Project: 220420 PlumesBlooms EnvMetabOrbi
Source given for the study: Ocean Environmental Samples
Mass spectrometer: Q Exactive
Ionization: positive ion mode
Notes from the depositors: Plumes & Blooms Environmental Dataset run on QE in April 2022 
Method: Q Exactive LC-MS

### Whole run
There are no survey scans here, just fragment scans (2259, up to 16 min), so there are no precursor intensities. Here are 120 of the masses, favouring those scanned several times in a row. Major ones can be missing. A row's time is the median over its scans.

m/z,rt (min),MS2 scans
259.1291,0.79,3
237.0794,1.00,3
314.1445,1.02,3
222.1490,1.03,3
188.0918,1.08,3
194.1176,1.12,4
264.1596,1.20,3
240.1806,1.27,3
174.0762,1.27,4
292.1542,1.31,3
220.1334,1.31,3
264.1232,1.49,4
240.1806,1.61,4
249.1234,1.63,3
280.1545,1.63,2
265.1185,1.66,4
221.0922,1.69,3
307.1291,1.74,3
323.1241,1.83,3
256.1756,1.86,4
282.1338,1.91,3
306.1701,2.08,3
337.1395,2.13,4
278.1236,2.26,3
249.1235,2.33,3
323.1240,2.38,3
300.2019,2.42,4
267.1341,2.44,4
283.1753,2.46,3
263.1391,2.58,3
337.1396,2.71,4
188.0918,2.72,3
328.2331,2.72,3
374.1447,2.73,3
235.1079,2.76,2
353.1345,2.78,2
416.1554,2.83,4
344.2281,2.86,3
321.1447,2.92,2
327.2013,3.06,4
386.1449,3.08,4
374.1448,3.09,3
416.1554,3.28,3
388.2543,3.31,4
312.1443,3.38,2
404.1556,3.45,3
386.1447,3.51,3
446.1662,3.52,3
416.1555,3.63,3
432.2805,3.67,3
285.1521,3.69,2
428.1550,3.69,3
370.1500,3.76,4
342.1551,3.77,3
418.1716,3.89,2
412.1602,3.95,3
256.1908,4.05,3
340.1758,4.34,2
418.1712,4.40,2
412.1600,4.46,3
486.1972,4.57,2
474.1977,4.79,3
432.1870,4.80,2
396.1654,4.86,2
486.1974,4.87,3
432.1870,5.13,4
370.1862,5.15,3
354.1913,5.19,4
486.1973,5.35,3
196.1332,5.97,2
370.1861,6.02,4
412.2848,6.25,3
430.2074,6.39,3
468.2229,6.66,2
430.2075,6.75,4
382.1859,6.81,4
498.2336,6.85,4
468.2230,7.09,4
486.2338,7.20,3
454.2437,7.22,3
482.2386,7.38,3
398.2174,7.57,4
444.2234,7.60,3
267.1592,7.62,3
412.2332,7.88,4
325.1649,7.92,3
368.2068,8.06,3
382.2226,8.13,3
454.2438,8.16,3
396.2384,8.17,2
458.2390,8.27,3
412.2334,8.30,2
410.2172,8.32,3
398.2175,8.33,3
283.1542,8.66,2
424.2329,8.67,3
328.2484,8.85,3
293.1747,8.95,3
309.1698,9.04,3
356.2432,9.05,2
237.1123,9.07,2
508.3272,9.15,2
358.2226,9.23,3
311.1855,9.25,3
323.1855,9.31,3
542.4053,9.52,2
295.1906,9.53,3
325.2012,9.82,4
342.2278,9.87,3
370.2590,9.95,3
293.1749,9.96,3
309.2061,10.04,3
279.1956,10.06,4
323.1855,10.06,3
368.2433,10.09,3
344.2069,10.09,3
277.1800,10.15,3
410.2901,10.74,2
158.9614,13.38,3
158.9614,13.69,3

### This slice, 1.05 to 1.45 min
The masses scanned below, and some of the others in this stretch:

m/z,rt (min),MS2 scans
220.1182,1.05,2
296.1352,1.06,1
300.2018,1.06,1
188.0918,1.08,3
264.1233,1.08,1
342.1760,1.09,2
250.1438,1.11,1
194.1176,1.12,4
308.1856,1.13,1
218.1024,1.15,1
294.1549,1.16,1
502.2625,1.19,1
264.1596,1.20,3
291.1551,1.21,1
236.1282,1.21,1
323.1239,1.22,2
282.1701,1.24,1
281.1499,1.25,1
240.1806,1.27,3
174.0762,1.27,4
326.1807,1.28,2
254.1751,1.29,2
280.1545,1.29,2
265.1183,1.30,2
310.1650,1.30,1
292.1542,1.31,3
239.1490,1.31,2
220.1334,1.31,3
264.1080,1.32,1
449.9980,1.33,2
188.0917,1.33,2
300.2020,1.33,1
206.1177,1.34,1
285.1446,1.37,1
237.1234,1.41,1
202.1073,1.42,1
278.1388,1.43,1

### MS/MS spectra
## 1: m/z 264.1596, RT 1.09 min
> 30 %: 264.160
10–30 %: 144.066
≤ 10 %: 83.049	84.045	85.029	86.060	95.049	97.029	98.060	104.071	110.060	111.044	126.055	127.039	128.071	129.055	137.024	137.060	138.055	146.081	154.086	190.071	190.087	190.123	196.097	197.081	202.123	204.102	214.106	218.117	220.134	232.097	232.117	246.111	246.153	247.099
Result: The ion is C15H22NO3+. Estimated probability 0.95.
Peak formulas, by exact mass:
83.049 = C5H7O+
84.045 = C4H6NO+
85.029 = C4H5O2+
86.060 = C4H8NO+
95.049 = C6H7O+
97.029 = C5H5O2+
98.060 = C5H8NO+
104.071 = C4H10NO2+
110.060 = C6H8NO+
111.044 = C6H7O2+
126.055 = C6H8NO2+
127.039 = C6H7O3+
128.071 = C6H10NO2+
129.055 = C6H9O3+
137.024 = C7H5O3+
137.060 = C8H9O2+
138.055 = C7H8NO2+
144.066 = C6H10NO3+
146.081 = C6H12NO3+
154.086 = C8H12NO2+
190.087 = C11H12NO2+ loss of C4H10O
190.123 = C12H16NO+ loss of C3H6O2
196.097 = C10H14NO3+ loss of C5H8
202.123 = C13H16NO+ loss of C2H6O2
204.102 = C12H14NO2+ loss of C3H8O
218.117 = C13H16NO2+ loss of C2H6O
220.134 = C13H18NO2+ loss of C2H4O
264.160 = C15H22NO3+ (precursor)

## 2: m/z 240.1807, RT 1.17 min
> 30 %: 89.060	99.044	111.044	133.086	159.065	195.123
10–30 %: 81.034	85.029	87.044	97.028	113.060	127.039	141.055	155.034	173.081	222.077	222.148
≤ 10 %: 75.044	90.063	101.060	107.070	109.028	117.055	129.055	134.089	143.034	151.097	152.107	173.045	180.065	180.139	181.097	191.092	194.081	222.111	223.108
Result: C10H26NO5+; most likely C10H22O5 as [M+NH4]+. No structure assigned. Estimated probability 0.91.
Peak formulas, by exact mass:
75.044 = C3H7O2+
81.034 = C5H5O+
85.029 = C4H5O2+
87.044 = C4H7O2+
89.060 = C4H9O2+
97.028 = C5H5O2+
99.044 = C5H7O2+
101.060 = C5H9O2+
107.070 = C4H11O3+
111.044 = C6H7O2+
113.060 = C6H9O2+
117.055 = C5H9O3+
129.055 = C6H9O3+
151.097 = C6H15O4+ loss of C4H11NO
152.107 = C9H14NO+
195.123 = C8H19O5+ loss of C2H7N

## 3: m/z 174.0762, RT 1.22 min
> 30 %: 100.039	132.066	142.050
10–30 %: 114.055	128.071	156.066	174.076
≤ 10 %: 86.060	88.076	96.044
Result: C7H12NO4+; most likely C7H11NO4 as [M+H]+. No structure assigned. Estimated probability 0.91.
Peak formulas, by exact mass:
86.060 = C4H8NO+ loss of C3H4O3
88.076 = C4H10NO+ loss of C3H2O3
96.044 = C5H6NO+ loss of C2H6O3
100.039 = C4H6NO2+ loss of C3H6O2
114.055 = C5H8NO2+ loss of C2H4O2
128.071 = C6H10NO2+ loss of CH2O2
132.066 = C5H10NO3+ loss of C2H2O
142.050 = C6H8NO3+ loss of CH4O
156.066 = C7H10NO3+ loss of H2O
174.076 = C7H12NO4+ (precursor)

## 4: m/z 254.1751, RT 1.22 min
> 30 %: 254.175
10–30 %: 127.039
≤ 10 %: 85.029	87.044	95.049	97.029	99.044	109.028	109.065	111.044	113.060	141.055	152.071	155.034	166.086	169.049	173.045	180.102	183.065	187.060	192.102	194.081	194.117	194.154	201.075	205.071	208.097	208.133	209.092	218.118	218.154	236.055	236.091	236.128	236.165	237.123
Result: The ion is C14H24NO3+. Another ion of the same compound would help confirm this. Estimated probability 0.97.
Peak formulas, by exact mass:
85.029 = C4H5O2+
87.044 = C4H7O2+
95.049 = C6H7O+
97.029 = C5H5O2+
99.044 = C5H7O2+
109.028 = C6H5O2+
109.065 = C7H9O+
111.044 = C6H7O2+
113.060 = C6H9O2+
127.039 = C6H7O3+
141.055 = C7H9O3+
152.071 = C8H10NO2+
166.086 = C9H12NO2+ loss of C5H12O
180.102 = C10H14NO2+ loss of C4H10O
192.102 = C11H14NO2+
194.117 = C11H16NO2+ loss of C3H8O
194.154 = C12H20NO+ loss of C2H4O2
208.133 = C12H18NO2+ loss of C2H6O
218.154 = C14H20NO+ loss of 2 H2O
236.165 = C14H22NO2+ loss of H2O
254.175 = C14H24NO3+ (precursor)

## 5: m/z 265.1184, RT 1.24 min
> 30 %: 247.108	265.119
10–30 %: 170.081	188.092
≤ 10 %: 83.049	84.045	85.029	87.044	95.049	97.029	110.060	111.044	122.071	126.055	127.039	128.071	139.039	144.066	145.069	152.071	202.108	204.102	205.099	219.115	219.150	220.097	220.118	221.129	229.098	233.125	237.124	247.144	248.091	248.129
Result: The ion is C13H17N2O4+. Estimated probability 0.99.
Peak formulas, by exact mass:
83.049 = C5H7O+
84.045 = C4H6NO+
85.029 = C4H5O2+
87.044 = C4H7O2+
95.049 = C6H7O+
97.029 = C5H5O2+
110.060 = C6H8NO+
111.044 = C6H7O2+
126.055 = C6H8NO2+
127.039 = C6H7O3+
128.071 = C6H10NO2+
139.039 = C7H7O3+
144.066 = C6H10NO3+
152.071 = C8H10NO2+
170.081 = C8H12NO3+ loss of C5H5NO
188.092 = C8H14NO4+ loss of C5H3N
204.102 = C12H14NO2+ loss of CH3NO2
220.097 = C12H14NO3+ loss of CH3NO
221.129 = C12H17N2O2+ loss of CO2
229.098 = C13H13N2O2+ loss of 2 H2O
237.124 = C12H17N2O3+ loss of CO
247.108 = C13H15N2O3+ loss of H2O
248.091 = C13H14NO4+ loss of NH3
265.119 = C13H17N2O4+ (precursor)

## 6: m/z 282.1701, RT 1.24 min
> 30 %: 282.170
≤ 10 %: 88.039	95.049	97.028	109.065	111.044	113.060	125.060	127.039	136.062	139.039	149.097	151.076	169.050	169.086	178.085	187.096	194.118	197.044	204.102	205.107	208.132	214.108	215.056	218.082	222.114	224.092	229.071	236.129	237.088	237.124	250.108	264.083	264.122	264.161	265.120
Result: C15H24NO4+; most likely C15H23NO4 as [M+H]+. No structure assigned. Estimated probability 0.81.
Peak formulas, by exact mass:
88.039 = C3H6NO2+
95.049 = C6H7O+
97.028 = C5H5O2+
109.065 = C7H9O+
111.044 = C6H7O2+
113.060 = C6H9O2+
125.060 = C7H9O2+
127.039 = C6H7O3+
139.039 = C7H7O3+
149.097 = C10H13O+
151.076 = C9H11O2+
169.050 = C8H9O4+
169.086 = C9H13O3+
187.096 = C9H15O4+ loss of C6H9N
194.118 = C11H16NO2+ loss of C4H8O2
204.102 = C12H14NO2+
214.108 = C10H16NO4+ loss of C5H8
224.092 = C11H14NO4+ loss of C4H10
236.129 = C13H18NO3+ loss of C2H6O
282.170 = C15H24NO4+ (precursor)

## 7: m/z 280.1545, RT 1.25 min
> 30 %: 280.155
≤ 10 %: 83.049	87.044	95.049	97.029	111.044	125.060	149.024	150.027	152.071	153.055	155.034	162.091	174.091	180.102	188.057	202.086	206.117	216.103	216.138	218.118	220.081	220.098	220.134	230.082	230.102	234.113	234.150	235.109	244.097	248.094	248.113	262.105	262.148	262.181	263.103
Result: Ion formula probably C15H22NO4+. Estimated probability 0.90.
Peak formulas, by exact mass:
83.049 = C5H7O+
87.044 = C4H7O2+
95.049 = C6H7O+
97.029 = C5H5O2+
111.044 = C6H7O2+
125.060 = C7H9O2+
149.024 = C8H5O3+
152.071 = C8H10NO2+
153.055 = C8H9O3+
155.034 = C7H7O4+
162.091 = C10H12NO+
174.091 = C11H12NO+
180.102 = C10H14NO2+
202.086 = C12H12NO2+
206.117 = C12H16NO2+ loss of C3H6O2
216.103 = C13H14NO2+
216.138 = C14H18NO+ loss of CH2O2 + H2O
218.118 = C13H16NO2+ loss of C2H6O2
220.134 = C13H18NO2+ loss of C2H4O2
234.113 = C13H16NO3+ loss of C2H6O
234.150 = C14H20NO2+ loss of CH2O2
280.155 = C15H22NO4+ (precursor)

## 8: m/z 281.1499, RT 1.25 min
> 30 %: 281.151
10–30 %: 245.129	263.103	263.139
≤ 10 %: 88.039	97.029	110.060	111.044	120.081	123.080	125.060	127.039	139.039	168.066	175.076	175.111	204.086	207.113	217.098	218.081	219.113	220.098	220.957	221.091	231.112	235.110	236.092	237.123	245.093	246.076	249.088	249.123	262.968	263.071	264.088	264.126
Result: The ion is C14H21N2O4+. Estimated probability 0.95.
Peak formulas, by exact mass:
88.039 = C3H6NO2+
97.029 = C5H5O2+
110.060 = C6H8NO+
111.044 = C6H7O2+
120.081 = C8H10N+
123.080 = C8H11O+
125.060 = C7H9O2+
127.039 = C6H7O3+
139.039 = C7H7O3+
168.066 = C8H10NO3+
175.076 = C11H11O2+
175.111 = C12H15O+
207.113 = C11H15N2O2+ loss of C3H6O2
217.098 = C12H13N2O2+
218.081 = C12H12NO3+
219.113 = C12H15N2O2+ loss of C2H6O2
220.098 = C12H14NO3+ loss of C2H7NO
236.092 = C12H14NO4+ loss of C2H7N
237.123 = C12H17N2O3+ loss of C2H4O
245.129 = C14H17N2O2+ loss of 2 H2O
249.123 = C13H17N2O3+ loss of CH4O
263.139 = C14H19N2O3+ loss of H2O
281.151 = C14H21N2O4+ (precursor)

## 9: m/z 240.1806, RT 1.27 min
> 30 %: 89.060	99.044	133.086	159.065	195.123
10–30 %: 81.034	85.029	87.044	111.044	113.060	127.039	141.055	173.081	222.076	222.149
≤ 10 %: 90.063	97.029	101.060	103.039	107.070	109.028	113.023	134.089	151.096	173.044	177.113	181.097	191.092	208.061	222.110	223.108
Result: C10H26NO5+; most likely C10H22O5 as [M+NH4]+. No structure assigned. Estimated probability 0.91.
Peak formulas, by exact mass:
81.034 = C5H5O+
85.029 = C4H5O2+
87.044 = C4H7O2+
89.060 = C4H9O2+
97.029 = C5H5O2+
99.044 = C5H7O2+
101.060 = C5H9O2+
103.039 = C4H7O3+
107.070 = C4H11O3+
111.044 = C6H7O2+
113.060 = C6H9O2+
151.096 = C6H15O4+ loss of C4H11NO
177.113 = C8H17O4+
195.123 = C8H19O5+ loss of C2H7N

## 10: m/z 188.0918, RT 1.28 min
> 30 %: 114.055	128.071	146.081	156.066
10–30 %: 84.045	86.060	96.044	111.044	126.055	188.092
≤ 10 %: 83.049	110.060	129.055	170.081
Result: The ion is C8H14NO4+. Estimated probability 1.00.
Peak formulas, by exact mass:
83.049 = C5H7O+
84.045 = C4H6NO+
86.060 = C4H8NO+
96.044 = C5H6NO+ loss of C3H8O3
110.060 = C6H8NO+ loss of C2H6O3
111.044 = C6H7O2+ loss of C2H7NO2
114.055 = C5H8NO2+ loss of C3H6O2
126.055 = C6H8NO2+ loss of C2H6O2
128.071 = C6H10NO2+ loss of C2H4O2
129.055 = C6H9O3+ loss of C2H5NO
146.081 = C6H12NO3+ loss of C2H2O
156.066 = C7H10NO3+ loss of CH4O
170.081 = C8H12NO3+ loss of H2O
188.092 = C8H14NO4+ (precursor)

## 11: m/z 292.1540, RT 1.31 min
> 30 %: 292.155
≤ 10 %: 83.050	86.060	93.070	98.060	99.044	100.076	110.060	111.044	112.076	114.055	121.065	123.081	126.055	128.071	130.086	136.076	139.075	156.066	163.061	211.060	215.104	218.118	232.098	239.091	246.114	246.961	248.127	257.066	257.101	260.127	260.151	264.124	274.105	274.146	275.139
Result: The ion is C16H22NO4+. A better scan would help confirm this. Estimated probability 0.95.
Peak formulas, by exact mass:
83.050 = C5H7O+
86.060 = C4H8NO+
93.070 = C7H9+
98.060 = C5H8NO+
99.044 = C5H7O2+
100.076 = C5H10NO+
110.060 = C6H8NO+
111.044 = C6H7O2+
112.076 = C6H10NO+
114.055 = C5H8NO2+
121.065 = C8H9O+
123.081 = C8H11O+
126.055 = C6H8NO2+
128.071 = C6H10NO2+
130.086 = C6H12NO2+
136.076 = C8H10NO+
139.075 = C8H11O2+
156.066 = C7H10NO3+
218.118 = C13H16NO2+ loss of C3H6O2
232.098 = C13H14NO3+ loss of C3H8O
246.114 = C14H16NO3+ loss of C2H6O
248.127 = C14H18NO3+ loss of C2H4O
260.127 = C15H18NO3+ loss of CH4O
264.124 = C14H18NO4+ loss of C2H4
292.155 = C16H22NO4+ (precursor)

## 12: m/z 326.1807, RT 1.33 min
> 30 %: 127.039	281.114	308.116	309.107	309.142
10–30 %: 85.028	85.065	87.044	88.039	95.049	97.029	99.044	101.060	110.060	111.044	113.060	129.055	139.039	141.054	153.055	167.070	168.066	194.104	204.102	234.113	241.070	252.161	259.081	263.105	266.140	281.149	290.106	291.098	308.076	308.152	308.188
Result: Low-mass fragments fit 139.039 C7H7O3+, 127.039 C6H7O3+, 113.060 C6H9O2+, 111.044 C6H7O2+, 110.060 C6H8NO+, 101.060 C5H9O2+, 99.044 C5H7O2+, 97.029 C5H5O2+, 95.049 C6H7O+, 88.039 C3H6NO2+, 87.044 C4H7O2+, 85.065 C5H9O+, 85.028 C4H5O2+. Formula: undetermined. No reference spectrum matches.

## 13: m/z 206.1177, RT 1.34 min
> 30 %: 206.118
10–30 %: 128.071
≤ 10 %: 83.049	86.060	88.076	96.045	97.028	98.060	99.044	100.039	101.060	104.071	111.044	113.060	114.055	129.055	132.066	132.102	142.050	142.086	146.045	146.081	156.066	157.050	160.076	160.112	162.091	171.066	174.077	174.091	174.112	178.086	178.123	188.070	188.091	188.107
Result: Ion formula probably C12H16NO2+. Estimated probability 0.75.
Peak formulas, by exact mass:
83.049 = C5H7O+
86.060 = C4H8NO+
88.076 = C4H10NO+
96.045 = C5H6NO+
97.028 = C5H5O2+
98.060 = C5H8NO+
99.044 = C5H7O2+
100.039 = C4H6NO2+
101.060 = C5H9O2+
104.071 = C4H10NO2+
111.044 = C6H7O2+ loss of C6H9N
113.060 = C6H9O2+ loss of C6H7N
114.055 = C5H8NO2+ loss of C7H8
128.071 = C6H10NO2+ loss of C6H6
142.086 = C7H12NO2+ loss of C5H4
160.076 = C10H10NO+ loss of C2H6O
160.112 = C11H14N+ loss of CH2O2
162.091 = C10H12NO+ loss of C2H4O
174.091 = C11H12NO+ loss of CH4O
178.086 = C10H12NO2+ loss of C2H4
178.123 = C11H16NO+ loss of CO
188.107 = C12H14NO+ loss of H2O
206.118 = C12H16NO2+ (precursor)

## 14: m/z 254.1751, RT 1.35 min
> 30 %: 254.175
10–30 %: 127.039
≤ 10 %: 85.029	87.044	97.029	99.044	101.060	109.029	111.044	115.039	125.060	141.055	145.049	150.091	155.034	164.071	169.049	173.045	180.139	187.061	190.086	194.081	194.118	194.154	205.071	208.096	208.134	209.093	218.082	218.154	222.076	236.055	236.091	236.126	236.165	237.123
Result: Ion formula probably C14H24NO3+. Estimated probability 0.65.
Peak formulas, by exact mass:
85.029 = C4H5O2+
87.044 = C4H7O2+
97.029 = C5H5O2+
99.044 = C5H7O2+
101.060 = C5H9O2+
109.029 = C6H5O2+
111.044 = C6H7O2+
115.039 = C5H7O3+
125.060 = C7H9O2+
127.039 = C6H7O3+
141.055 = C7H9O3+
150.091 = C9H12NO+
180.139 = C11H18NO+ loss of C3H6O2
194.118 = C11H16NO2+ loss of C3H8O
194.154 = C12H20NO+ loss of C2H4O2
208.134 = C12H18NO2+ loss of C2H6O
218.154 = C14H20NO+ loss of 2 H2O
236.165 = C14H22NO2+ loss of H2O
254.175 = C14H24NO3+ (precursor)

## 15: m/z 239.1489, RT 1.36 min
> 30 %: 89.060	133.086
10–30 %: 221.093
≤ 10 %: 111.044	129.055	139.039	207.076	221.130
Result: [M+H]+ of C10H22O6, probably pentaethylene glycol, OCCOCCOCCOCCOCCO. Estimated probability 0.77. Class: Organooxygen compounds.
Peak formulas, by exact mass:
89.060 = C4H9O2+ from *CCOCCO
111.044 = C6H7O2+
129.055 = C6H9O3+
133.086 = C6H13O3+ from *CCOCCOCCO
Candidates for C10H22O6 [M+H]+, with the chance of each:
pentaethylene glycol, OCCOCCOCCOCCOCCO (77%)
other (23%)

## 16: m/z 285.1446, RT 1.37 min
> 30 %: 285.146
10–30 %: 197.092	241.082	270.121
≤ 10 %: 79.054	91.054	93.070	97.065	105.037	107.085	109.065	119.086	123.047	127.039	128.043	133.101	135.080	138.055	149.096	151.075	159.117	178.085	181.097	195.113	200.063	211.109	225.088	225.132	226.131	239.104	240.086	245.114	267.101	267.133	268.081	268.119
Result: Mass differences fit H2O to 267.133. Ranked ion formulas (unconfirmed): C13H21N2O5+ 0.90. If right, neutral C13H20N2O5, [M+H]+. Under C13H21N2O5+: fragment formulas: 245.114 C10H17N2O5+, 241.082 C10H13N2O5+, 240.086 C11H14NO5+, 197.092 C9H13N2O3+, 195.113 C10H15N2O2+, 181.097 C9H13N2O2+, 159.117 C12H15+, 151.075 C9H11O2+, 149.096 C10H13O+, 138.055 C7H8NO2+, 135.080 C9H11O+, 133.101 C10H13+, 127.039 C6H7O3+, 119.086 C9H11+, 109.065 C7H9O+, 107.085 C8H11+, 97.065 C6H9O+, 93.070 C7H9+, 91.054 C7H7+, 79.054 C6H7+. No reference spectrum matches.

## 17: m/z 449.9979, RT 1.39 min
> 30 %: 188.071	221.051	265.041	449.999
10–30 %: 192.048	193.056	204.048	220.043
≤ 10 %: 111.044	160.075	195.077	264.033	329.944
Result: Ranked ion formulas (unconfirmed): C18H13ClN3O5S2+ 0.40. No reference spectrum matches.

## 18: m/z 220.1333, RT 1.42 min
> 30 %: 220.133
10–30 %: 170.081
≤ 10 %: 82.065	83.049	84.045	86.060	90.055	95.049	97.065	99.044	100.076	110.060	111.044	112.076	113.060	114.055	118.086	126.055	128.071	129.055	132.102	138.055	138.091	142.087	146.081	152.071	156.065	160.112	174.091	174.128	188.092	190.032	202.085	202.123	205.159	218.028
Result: C13H18NO2+; most likely C13H17NO2 as [M+H]+. No structure assigned. Estimated probability 0.79.
Peak formulas, by exact mass:
82.065 = C5H8N+
83.049 = C5H7O+
84.045 = C4H6NO+
86.060 = C4H8NO+
90.055 = C3H8NO2+
95.049 = C6H7O+
97.065 = C6H9O+
99.044 = C5H7O2+
100.076 = C5H10NO+
110.060 = C6H8NO+
111.044 = C6H7O2+
112.076 = C6H10NO+
113.060 = C6H9O2+
114.055 = C5H8NO2+
118.086 = C5H12NO2+
126.055 = C6H8NO2+ loss of C7H10
128.071 = C6H10NO2+ loss of C7H8
132.102 = C6H14NO2+ loss of C7H4
138.055 = C7H8NO2+ loss of C6H10
138.091 = C8H12NO+ loss of C5H6O
142.087 = C7H12NO2+ loss of C6H6
152.071 = C8H10NO2+ loss of C5H8
160.112 = C11H14N+ loss of C2H4O2
174.091 = C11H12NO+ loss of C2H6O
174.128 = C12H16N+ loss of CH2O2
202.123 = C13H16NO+ loss of H2O
220.133 = C13H18NO2+ (precursor)

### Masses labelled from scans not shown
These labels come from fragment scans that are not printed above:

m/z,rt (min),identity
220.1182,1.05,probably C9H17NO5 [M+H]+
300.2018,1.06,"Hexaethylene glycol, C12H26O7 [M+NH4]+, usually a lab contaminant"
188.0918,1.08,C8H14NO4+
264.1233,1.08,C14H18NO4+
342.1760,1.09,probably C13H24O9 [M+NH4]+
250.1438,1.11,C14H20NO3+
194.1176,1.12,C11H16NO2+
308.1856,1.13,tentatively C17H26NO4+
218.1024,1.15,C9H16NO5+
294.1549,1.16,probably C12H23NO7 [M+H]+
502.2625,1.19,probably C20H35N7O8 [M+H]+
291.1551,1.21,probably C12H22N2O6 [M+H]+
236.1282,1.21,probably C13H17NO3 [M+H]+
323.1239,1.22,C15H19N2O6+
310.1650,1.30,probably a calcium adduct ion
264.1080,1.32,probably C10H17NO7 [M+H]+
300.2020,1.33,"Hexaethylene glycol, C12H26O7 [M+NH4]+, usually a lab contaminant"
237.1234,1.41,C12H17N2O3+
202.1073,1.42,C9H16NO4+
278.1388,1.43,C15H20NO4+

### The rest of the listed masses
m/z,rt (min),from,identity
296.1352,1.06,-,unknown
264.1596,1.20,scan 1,C15H22NO3+
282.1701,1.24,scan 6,probably C15H23NO4 [M+H]+
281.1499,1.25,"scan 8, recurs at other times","C14H21N2O4+ (perhaps background, or a peak's tail)"
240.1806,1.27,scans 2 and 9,probably C10H22O5 [M+NH4]+
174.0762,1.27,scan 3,probably C7H11NO4 [M+H]+
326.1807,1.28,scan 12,unknown
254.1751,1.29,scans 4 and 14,probably C14H24NO3+
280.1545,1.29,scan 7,tentatively C15H22NO4+
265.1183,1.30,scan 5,C13H17N2O4+
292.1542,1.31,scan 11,probably C16H22NO4+
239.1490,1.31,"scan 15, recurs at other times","likely pentaethylene glycol, C10H22O6 [M+H]+, usually a lab contaminant (perhaps background, or a peak's tail)"
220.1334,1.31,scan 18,probably C13H17NO2 [M+H]+
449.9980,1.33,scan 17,unknown
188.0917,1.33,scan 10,C8H14NO4+
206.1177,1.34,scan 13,tentatively C12H16NO2+
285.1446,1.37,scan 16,unknown